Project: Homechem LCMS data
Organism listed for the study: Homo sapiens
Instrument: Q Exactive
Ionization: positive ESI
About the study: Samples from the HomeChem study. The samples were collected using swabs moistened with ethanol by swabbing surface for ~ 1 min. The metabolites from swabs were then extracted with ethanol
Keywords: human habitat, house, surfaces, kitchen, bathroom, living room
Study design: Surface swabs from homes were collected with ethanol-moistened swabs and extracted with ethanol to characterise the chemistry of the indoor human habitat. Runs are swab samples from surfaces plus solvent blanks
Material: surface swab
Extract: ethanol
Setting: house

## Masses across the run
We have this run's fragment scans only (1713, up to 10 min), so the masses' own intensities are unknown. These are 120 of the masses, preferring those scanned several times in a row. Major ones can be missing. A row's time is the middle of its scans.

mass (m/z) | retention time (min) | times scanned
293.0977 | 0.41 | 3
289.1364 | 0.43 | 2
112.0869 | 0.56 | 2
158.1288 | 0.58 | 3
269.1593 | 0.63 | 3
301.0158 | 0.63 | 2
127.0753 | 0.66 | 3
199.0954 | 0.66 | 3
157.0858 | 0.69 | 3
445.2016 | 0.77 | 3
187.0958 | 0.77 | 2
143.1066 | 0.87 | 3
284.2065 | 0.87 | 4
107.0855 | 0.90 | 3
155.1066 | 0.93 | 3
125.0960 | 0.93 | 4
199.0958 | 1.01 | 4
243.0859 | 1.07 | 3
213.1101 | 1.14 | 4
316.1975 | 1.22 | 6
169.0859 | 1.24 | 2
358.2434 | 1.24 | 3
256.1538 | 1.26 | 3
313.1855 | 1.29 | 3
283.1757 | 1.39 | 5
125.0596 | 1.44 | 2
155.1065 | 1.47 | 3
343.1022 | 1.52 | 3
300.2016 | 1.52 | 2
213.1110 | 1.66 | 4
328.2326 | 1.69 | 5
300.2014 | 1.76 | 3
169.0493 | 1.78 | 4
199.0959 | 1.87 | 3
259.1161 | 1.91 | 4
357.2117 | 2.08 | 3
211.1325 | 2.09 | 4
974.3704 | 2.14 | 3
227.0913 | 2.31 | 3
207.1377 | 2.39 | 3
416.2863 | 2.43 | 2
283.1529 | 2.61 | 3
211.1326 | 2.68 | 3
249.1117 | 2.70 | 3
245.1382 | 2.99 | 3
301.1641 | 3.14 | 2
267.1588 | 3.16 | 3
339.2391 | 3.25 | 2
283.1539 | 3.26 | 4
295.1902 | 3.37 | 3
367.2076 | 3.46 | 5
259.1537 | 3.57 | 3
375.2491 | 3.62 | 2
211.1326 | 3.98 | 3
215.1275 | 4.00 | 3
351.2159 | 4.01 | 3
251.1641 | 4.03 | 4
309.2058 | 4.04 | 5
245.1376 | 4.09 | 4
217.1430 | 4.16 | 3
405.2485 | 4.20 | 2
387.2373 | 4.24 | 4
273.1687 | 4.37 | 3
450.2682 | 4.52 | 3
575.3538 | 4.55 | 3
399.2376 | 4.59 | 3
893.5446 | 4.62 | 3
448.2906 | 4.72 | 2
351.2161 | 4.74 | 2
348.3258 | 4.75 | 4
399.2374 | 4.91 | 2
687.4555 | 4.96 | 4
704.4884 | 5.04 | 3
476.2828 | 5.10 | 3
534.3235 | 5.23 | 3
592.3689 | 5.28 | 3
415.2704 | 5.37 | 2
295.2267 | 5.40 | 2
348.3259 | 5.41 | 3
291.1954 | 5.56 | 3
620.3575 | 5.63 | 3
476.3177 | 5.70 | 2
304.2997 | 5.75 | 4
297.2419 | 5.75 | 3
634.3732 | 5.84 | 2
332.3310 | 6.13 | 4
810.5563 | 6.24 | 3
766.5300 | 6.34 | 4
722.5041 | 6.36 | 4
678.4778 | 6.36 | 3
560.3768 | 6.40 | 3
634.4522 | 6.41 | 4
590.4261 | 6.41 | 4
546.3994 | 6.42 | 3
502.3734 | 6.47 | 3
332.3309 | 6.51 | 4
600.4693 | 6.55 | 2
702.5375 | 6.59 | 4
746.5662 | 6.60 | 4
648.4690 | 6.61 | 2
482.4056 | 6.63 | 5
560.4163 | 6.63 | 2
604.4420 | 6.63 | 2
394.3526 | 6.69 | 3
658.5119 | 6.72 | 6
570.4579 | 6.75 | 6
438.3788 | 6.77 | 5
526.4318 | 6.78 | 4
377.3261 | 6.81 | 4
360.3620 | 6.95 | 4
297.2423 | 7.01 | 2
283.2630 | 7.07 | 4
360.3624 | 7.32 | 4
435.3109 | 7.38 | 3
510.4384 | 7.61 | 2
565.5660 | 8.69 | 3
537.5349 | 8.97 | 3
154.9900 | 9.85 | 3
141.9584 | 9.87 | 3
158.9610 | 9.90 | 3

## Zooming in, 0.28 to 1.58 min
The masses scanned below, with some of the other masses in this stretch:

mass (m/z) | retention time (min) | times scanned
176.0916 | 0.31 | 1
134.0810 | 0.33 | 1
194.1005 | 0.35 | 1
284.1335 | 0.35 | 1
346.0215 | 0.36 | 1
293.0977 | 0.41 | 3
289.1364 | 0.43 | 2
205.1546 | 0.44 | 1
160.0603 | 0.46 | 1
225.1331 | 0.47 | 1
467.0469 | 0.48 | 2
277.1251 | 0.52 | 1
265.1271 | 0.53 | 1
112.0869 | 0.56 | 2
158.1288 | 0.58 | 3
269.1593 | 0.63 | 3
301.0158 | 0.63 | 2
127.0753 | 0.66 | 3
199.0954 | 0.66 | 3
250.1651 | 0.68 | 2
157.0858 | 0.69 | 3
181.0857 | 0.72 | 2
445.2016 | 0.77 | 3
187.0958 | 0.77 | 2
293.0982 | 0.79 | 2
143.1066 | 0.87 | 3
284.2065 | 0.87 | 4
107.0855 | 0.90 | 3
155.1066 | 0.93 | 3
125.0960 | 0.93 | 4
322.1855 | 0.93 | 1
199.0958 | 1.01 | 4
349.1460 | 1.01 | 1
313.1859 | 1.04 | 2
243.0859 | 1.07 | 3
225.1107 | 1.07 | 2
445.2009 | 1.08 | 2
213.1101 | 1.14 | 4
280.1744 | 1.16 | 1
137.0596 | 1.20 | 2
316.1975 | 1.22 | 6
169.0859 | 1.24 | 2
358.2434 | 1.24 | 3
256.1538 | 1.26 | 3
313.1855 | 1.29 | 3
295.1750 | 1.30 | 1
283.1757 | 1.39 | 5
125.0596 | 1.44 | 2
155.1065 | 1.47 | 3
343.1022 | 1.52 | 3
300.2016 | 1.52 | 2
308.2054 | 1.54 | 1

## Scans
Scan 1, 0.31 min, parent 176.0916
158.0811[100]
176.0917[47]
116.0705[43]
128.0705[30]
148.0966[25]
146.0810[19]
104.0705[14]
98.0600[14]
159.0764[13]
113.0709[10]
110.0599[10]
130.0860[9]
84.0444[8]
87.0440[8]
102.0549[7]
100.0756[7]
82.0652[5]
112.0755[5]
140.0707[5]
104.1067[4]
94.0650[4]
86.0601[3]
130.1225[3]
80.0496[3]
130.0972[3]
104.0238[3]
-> Best ion formula, uncertain: C7H14NO4+.
Fragment ions: 82.0652: C5H8N+ (C2H6O4 lost); 84.0444: C4H6NO+ (C3H8O3 lost); 87.0440: C4H7O2+ (C3H7NO2 lost); 98.0600: C5H8NO+ (C2H6O3 lost); 100.0756: C5H10NO+ (C2H4O3 lost); 102.0549: C4H8NO2+ (C3H6O2 lost); 104.0705: C4H10NO2+ (C3H4O2 lost); 104.1067: C5H14NO+ (C2O3 lost); 110.0599: C6H8NO+; 112.0755: C6H10NO+ (CH2O2 + H2O lost); 116.0705: C5H10NO2+ (C2H4O2 lost); 128.0705: C6H10NO2+ (CH4O2 lost); 130.0860: C6H12NO2+ (CH2O2 lost); 140.0707: C7H10NO2+ (2 H2O lost); 146.0810: C6H12NO3+ (CH2O lost); 148.0966: C6H14NO3+ (CO lost); 158.0811: C7H12NO3+ (H2O lost); 176.0917: C7H14NO4+ precursor

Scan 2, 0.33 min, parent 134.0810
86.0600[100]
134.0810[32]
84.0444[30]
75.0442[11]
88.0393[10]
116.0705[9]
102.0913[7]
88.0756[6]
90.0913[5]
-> Ion C5H12NO3+, likely [M+H]+ of C5H11NO3; structure open.
Fragment ions: 75.0442: C3H7O2+ (C2H5NO lost); 84.0444: C4H6NO+; 86.0600: C4H8NO+ (CH4O2 lost); 88.0393: C3H6NO2+ (C2H6O lost); 88.0756: C4H10NO+ (CH2O2 lost); 90.0913: C4H12NO+ (CO2 lost); 116.0705: C5H10NO2+ (H2O lost); 134.0810: C5H12NO3+ precursor

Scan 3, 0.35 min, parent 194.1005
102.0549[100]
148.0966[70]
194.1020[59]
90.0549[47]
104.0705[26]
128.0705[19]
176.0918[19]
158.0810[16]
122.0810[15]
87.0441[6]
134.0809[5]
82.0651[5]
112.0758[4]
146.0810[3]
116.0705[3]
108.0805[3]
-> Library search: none. Formula: undetermined. By mass alone: 148.0966 C6H14NO3+, 134.0809 C5H12NO3+, 128.0705 C6H10NO2+, 122.0810 C4H12NO3+, 104.0705 C4H10NO2+, 102.0549 C4H8NO2+, 90.0549 C3H8NO2+, 87.0441 C4H7O2+, 82.0651 C5H8N+.

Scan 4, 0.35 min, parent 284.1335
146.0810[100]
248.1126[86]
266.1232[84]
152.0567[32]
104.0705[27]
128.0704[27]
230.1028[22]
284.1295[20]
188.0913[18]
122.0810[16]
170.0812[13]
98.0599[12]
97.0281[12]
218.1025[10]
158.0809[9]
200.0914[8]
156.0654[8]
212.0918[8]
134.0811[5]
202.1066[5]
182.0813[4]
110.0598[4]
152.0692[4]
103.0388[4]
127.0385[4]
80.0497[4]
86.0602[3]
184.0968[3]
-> Level 3: C10H21NO8 | [M+H]+ | C(=O)C(NCC(O)C(O)CO)C(O)C(O)C(O)CO or isomer.
Fragment ions: 86.0602: C4H8NO+; 97.0281: C5H5O2+; 98.0599: C5H8NO+; 103.0388: C4H7O3+; 104.0705: C4H10NO2+; 110.0598: C6H8NO+; 122.0810: C4H12NO3+; 127.0385: C6H7O3+; 128.0704: C6H10NO2+; 134.0811: C5H12NO3+; 146.0810: C6H12NO3+; 156.0654: C7H10NO3+; 158.0809: C7H12NO3+; 170.0812: C8H12NO3+; 182.0813: C9H12NO3+; 184.0968: C9H14NO3+; 188.0913: C8H14NO4+; 200.0914: C9H14NO4+; 202.1066: C9H16NO4+; 212.0918: C10H14NO4+; 218.1025: C9H16NO5+; 230.1028: C10H16NO5+ (3 H2O lost); 248.1126: C10H18NO6+ (2 H2O lost); 266.1232: C10H20NO7+ (H2O lost)

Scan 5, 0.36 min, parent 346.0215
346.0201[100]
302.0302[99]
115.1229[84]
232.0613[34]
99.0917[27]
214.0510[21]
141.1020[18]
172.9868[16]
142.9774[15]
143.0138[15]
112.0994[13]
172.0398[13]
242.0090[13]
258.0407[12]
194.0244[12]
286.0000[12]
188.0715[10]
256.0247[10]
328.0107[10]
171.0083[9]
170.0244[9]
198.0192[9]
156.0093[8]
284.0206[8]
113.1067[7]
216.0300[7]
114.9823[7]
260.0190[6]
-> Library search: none. Formula: undetermined. Precursor loses H2O to 328.0107, C2H4O2 to 286.0000. By mass alone: 141.1020 C7H13N2O+, 115.1229 C6H15N2+, 113.1067 C6H13N2+, 99.0917 C5H11N2+.

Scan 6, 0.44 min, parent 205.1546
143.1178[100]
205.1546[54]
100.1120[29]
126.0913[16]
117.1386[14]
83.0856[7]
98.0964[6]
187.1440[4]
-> The ion is C9H21N2O3+. Likely class: Carboxylic acids and derivatives.
Fragment ions: 83.0856: C6H11+; 98.0964: C6H12N+; 100.1120: C6H14N+; 117.1386: C6H17N2+ (C3H4O3 lost); 126.0913: C7H12NO+; 143.1178: C7H15N2O+ (C2H6O2 lost); 205.1546: C9H21N2O3+ precursor

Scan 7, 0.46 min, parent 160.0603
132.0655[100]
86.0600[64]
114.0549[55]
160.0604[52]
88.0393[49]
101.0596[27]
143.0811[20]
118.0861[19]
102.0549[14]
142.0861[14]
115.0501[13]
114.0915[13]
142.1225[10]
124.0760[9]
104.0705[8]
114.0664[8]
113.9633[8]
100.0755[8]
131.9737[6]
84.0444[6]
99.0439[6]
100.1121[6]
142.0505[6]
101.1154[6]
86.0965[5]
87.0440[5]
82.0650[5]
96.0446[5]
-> The ion is C6H10NO4+.
Fragment ions: 82.0650: C5H8N+ (CH2O4 lost); 84.0444: C4H6NO+ (C2H4O3 lost); 86.0600: C4H8NO+ (C2H2O3 lost); 87.0440: C4H7O2+ (C2H3NO2 lost); 88.0393: C3H6NO2+ (C3H4O2 lost); 96.0446: C5H6NO+ (CH2O2 + H2O lost); 99.0439: C5H7O2+ (CH3NO2 lost); 101.0596: C5H9O2+ (CHNO2 lost); 102.0549: C4H8NO2+ (C2H2O2 lost); 104.0705: C4H10NO2+ (C2O2 lost); 114.0549: C5H8NO2+ (CH2O2 lost); 132.0655: C5H10NO3+ (CO lost); 142.0505: C6H8NO3+ (H2O lost); 160.0604: C6H10NO4+ precursor

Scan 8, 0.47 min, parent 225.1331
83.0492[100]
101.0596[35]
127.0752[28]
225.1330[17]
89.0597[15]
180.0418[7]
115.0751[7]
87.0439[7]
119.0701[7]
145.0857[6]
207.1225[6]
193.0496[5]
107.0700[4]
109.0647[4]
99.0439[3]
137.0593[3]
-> Ion C9H21O6+, likely [M+H]+ of C9H20O6; structure open. Likely class: Organooxygen compounds.
Fragment ions: 83.0492: C5H7O+; 87.0439: C4H7O2+; 89.0597: C4H9O2+; 101.0596: C5H9O2+; 107.0700: C4H11O3+; 115.0751: C6H11O2+; 119.0701: C5H11O3+; 127.0752: C7H11O2+; 145.0857: C7H13O3+; 207.1225: C9H19O5+ (H2O lost); 225.1330: C9H21O6+ precursor

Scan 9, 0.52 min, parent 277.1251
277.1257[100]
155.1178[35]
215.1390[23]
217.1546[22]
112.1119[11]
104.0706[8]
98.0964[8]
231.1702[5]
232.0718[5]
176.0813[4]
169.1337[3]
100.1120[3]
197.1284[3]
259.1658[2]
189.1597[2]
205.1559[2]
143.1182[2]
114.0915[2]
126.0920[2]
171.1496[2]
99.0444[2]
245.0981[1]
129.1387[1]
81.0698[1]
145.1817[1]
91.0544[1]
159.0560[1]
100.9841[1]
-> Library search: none. Formula: undetermined. By mass alone: 155.1178 C8H15N2O+, 112.1119 C7H14N+, 104.0706 C4H10NO2+, 100.1120 C6H14N+.

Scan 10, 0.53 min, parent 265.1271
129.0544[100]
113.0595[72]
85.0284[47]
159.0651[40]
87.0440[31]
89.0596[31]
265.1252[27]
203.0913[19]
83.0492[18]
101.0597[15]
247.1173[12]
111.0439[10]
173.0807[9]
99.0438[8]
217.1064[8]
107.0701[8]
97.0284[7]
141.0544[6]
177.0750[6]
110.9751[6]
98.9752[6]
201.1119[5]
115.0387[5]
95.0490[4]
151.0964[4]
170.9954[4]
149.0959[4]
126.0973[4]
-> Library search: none. Ranked ion formulas (unconfirmed): C11H21O7+, score 0.88. If right, neutral C11H20O7, [M+H]+. Assuming C11H21O7+: fragments: 247.1173 C11H19O6+, 217.1064 C10H17O5+, 203.0913 C9H15O5+, 201.1119 C10H17O4+, 177.0750 C7H13O5+, 173.0807 C8H13O4+, 159.0651 C7H11O4+, 151.0964 C6H15O4+, 141.0544 C7H9O3+, 129.0544 C6H9O3+, 115.0387 C5H7O3+, 113.0595 C6H9O2+, 111.0439 C6H7O2+, 107.0701 C4H11O3+, 101.0597 C5H9O2+, 99.0438 C5H7O2+, 97.0284 C5H5O2+, 95.0490 C6H7O+, 89.0596 C4H9O2+, 87.0440 C4H7O2+, 85.0284 C4H5O2+, 83.0492 C5H7O+. Precursor loses H2O to 247.1173.

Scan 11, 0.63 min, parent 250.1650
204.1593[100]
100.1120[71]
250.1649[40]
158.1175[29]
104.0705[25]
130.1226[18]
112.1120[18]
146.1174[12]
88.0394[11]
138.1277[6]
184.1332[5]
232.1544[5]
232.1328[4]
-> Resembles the [M+H]+ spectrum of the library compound (CC(C)CC(NCC(O)C(O)CO)C(=O)O, m/z 236.1492); the precursor differs by +CH2. So [M+H]+ of C11H23NO5. The link is tentative.
Fragment ions: 88.0394: C3H6NO2+; 100.1120: C6H14N+; 104.0705: C4H10NO2+; 112.1120: C7H14N+; 146.1174: C7H16NO2+; 158.1175: C8H16NO2+ (C3H8O3 lost); 204.1593: C10H22NO3+ (CH2O2 lost); 232.1544: C11H22NO4+ (H2O lost); 250.1649: C11H24NO5+ precursor

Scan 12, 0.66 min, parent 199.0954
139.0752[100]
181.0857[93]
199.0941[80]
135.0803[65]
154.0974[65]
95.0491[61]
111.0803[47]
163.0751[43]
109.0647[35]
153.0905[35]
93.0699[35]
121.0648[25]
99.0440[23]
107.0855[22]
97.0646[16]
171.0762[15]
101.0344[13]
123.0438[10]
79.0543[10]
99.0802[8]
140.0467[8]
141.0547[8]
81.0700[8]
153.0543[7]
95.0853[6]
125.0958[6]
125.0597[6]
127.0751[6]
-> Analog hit: 7,8-dihydroxy-3,5,7-trimethyl-8,8a-dihydro-1H-isochromen-6(7H)-one | CC1=CC2=C(C)C(=O)C(C)(O)C(O)C2CO1 | [M+H]+ | delta -26.0157 | -C2H2. So [M+H]+ of C10H14O4. The scaffold is a hypothesis.
Fragment ions: 79.0543: C6H7+; 81.0700: C6H9+; 93.0699: C7H9+; 95.0491: C6H7O+; 97.0646: C6H9O+; 107.0855: C8H11+ (C2H4O4 lost); 109.0647: C7H9O+ (C3H6O3 lost); 111.0803: C7H11O+ (C3H4O3 lost); 121.0648: C8H9O+ (C2H6O3 lost); 123.0438: C7H7O2+ (C3H8O2 lost); 139.0752: C8H11O2+ (C2H4O2 lost); 153.0905: C9H13O2+ (CH2O2 lost); 163.0751: C10H11O2+ (2 H2O lost); 181.0857: C10H13O3+ (H2O lost); 199.0941: C10H15O4+ precursor

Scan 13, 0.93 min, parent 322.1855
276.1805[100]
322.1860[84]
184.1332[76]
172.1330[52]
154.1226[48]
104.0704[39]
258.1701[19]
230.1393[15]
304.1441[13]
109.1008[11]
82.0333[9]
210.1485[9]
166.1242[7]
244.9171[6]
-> Ion C14H28NO7+, likely [M+H]+ of C14H27NO7; structure open.
Possible structures for C14H27NO7 [M+H]+ (probability): O=C(O)CCCCCCCC(NCC(O)C(O)CO)C(=O)O (in silico) (0.22); something else (0.78)
Fragment ions: 104.0704: C4H10NO2+; 109.1008: C8H13+; 154.1226: C9H16NO+; 172.1330: C9H18NO2+; 184.1332: C10H18NO2+; 210.1485: C12H20NO2+; 230.1393: C11H20NO4+ (C3H8O3 lost); 258.1701: C13H24NO4+ (CH2O2 + H2O lost); 276.1805: C13H26NO5+ (CH2O2 lost); 322.1860: C14H28NO7+ precursor

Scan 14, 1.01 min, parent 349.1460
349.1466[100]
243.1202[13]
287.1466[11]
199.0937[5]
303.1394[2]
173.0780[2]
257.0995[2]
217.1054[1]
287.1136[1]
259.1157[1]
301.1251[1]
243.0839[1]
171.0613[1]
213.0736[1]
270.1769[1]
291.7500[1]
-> Ion C13H26NaO9+, likely [M+Na]+ of C13H26O9; structure open.
Possible structures for C13H26O9 [M+Na]+ (probability): O=C(O)OCCOCCOCCOCCOCCOCCO (0.16); something else (0.84)
Fragment ions: 173.0780: C6H14NaO4+; 199.0937: C8H16NaO4+; 213.0736: C8H14NaO5+; 217.1054: C8H18NaO5+; 243.0839: C9H16NaO6+; 243.1202: C10H20NaO5+; 257.0995: C10H18NaO6+ (C3H8O3 lost); 259.1157: C10H20NaO6+ (C3H6O3 lost); 287.1466: C12H24NaO6+ (CH2O3 lost); 301.1251: C12H22NaO7+ (CH4O2 lost); 349.1466: C13H26NaO9+ precursor

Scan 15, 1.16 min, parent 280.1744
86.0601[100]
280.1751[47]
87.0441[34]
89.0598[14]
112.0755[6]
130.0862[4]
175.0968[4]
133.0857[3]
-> Ion C12H26NO6+, likely [M+H]+ of C12H25NO6; structure open.
Possible structures for C12H25NO6 [M+H]+ (probability): NCCCC(=O)OCCOCCOCCOCCO (0.36); CC(=O)NCCOCCOCCOCCOCCO (in silico) (0.08); 4-[2-[2-[2-(2-hydroxyethoxy)ethoxy]ethoxy]ethoxy]butanamide, NC(=O)CCCOCCOCCOCCOCCO (0.05); something else (0.51)
Fragment ions: 86.0601: C4H8NO+; 87.0441: C4H7O2+; 89.0598: C4H9O2+; 112.0755: C6H10NO+; 280.1751: C12H26NO6+ precursor

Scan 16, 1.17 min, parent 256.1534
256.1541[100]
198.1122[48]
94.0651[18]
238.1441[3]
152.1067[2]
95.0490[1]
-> The ion is C13H22NO4+.
Fragment ions: 94.0651: C6H8N+; 152.1067: C9H14NO+; 198.1122: C10H16NO3+ (C3H6O lost); 238.1441: C13H20NO3+ (H2O lost); 256.1541: C13H22NO4+ precursor

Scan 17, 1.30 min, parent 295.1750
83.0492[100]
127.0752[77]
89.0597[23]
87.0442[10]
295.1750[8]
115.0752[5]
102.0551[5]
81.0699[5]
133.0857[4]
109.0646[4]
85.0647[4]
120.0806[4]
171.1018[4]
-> Ion C13H27O7+, likely [M+H]+ of C13H26O7; structure open.
Fragment ions: 81.0699: C6H9+; 83.0492: C5H7O+; 87.0442: C4H7O2+; 89.0597: C4H9O2+; 115.0752: C6H11O2+; 127.0752: C7H11O2+; 133.0857: C6H13O3+; 295.1750: C13H27O7+ precursor

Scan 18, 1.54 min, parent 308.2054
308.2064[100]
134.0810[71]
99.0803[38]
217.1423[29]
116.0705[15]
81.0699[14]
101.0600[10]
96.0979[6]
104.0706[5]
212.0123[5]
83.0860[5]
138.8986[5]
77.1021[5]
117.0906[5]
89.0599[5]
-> Best ion formula, uncertain: C14H30NO6+.
Fragment ions: 81.0699: C6H9+; 83.0860: C6H11+; 89.0599: C4H9O2+; 99.0803: C6H11O+; 101.0600: C5H9O2+; 104.0706: C4H10NO2+; 116.0705: C5H10NO2+; 117.0906: C6H13O2+; 134.0810: C5H12NO3+; 217.1423: C11H21O4+ (C3H9NO2 lost); 308.2064: C14H30NO6+ precursor

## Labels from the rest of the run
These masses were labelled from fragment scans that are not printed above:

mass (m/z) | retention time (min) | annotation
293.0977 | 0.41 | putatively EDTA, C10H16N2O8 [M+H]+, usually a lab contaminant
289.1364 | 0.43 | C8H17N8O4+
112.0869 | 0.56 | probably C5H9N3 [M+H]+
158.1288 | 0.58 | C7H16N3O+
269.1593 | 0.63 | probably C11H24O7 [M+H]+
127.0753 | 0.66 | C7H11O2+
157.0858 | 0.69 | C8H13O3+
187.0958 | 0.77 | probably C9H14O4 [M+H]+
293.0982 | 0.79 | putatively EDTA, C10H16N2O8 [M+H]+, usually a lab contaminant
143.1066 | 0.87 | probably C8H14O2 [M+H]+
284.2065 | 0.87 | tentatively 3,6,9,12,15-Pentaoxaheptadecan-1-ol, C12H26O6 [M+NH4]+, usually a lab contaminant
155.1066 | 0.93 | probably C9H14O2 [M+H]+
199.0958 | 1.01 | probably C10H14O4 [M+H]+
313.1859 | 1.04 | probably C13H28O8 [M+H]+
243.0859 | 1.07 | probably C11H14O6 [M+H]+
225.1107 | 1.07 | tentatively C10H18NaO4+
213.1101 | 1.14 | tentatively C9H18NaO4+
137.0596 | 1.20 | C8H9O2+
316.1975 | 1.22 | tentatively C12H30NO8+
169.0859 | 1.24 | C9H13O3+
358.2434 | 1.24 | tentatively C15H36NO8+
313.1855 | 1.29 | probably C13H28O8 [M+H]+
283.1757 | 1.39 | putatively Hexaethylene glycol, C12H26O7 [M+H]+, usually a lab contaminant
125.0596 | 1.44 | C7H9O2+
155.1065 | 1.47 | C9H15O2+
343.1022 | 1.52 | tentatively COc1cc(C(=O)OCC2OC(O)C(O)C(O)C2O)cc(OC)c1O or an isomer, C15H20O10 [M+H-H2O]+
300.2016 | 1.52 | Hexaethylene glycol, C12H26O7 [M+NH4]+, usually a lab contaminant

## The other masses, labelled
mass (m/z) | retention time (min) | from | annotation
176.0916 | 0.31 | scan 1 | tentatively C7H14NO4+
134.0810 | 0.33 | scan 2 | probably C5H11NO3 [M+H]+
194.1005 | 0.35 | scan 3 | no label
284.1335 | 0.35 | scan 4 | tentatively O=CC(NCC(O)C(O)CO)C(O)C(O)C(O)CO or an isomer, C10H21NO8 [M+H]+
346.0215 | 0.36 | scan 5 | no label
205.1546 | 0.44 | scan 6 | C9H21N2O3+
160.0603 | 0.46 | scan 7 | C6H10NO4+
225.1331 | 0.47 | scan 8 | probably C9H20O6 [M+H]+
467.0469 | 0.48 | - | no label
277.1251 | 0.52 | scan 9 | no label
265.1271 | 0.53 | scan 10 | no label
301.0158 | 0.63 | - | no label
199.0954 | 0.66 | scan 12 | probably C10H14O4 [M+H]+
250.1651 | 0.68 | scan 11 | probably C11H23NO5 [M+H]+
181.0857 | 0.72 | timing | probably [M+H-H2O]+ of the molecule that gives 199.0954 (C10H14O4)
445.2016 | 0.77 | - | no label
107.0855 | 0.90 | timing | probably [M+H-2H2O]+ of the molecule that gives 143.1066 (C8H14O2)
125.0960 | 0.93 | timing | probably [M+H-H2O]+ of the molecule that gives 143.1066 (C8H14O2)
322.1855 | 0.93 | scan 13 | probably C14H27NO7 [M+H]+
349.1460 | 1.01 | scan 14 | probably C13H26O9 [M+Na]+
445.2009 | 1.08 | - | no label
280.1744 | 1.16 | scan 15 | probably C12H25NO6 [M+H]+
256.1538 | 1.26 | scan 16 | C13H22NO4+
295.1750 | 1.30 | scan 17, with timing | probably [M+H-H2O]+ of the molecule that gives 313.1855 (C13H28O8)
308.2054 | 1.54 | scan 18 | tentatively C14H30NO6+

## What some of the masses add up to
- At 0.66 min, 2 masses probably come from one molecule, C10H14O4: 199.0954 [M+H]+ and 181.0857 [M+H-H2O]+.
- At 0.87 min, 3 masses probably come from one molecule, C8H14O2: 143.1066 [M+H]+, 125.0960 [M+H-H2O]+ and 107.0855 [M+H-2H2O]+.
- At 1.29 min, 2 masses probably come from one molecule, C13H28O8: 313.1855 [M+H]+ and 295.1750 [M+H-H2O]+.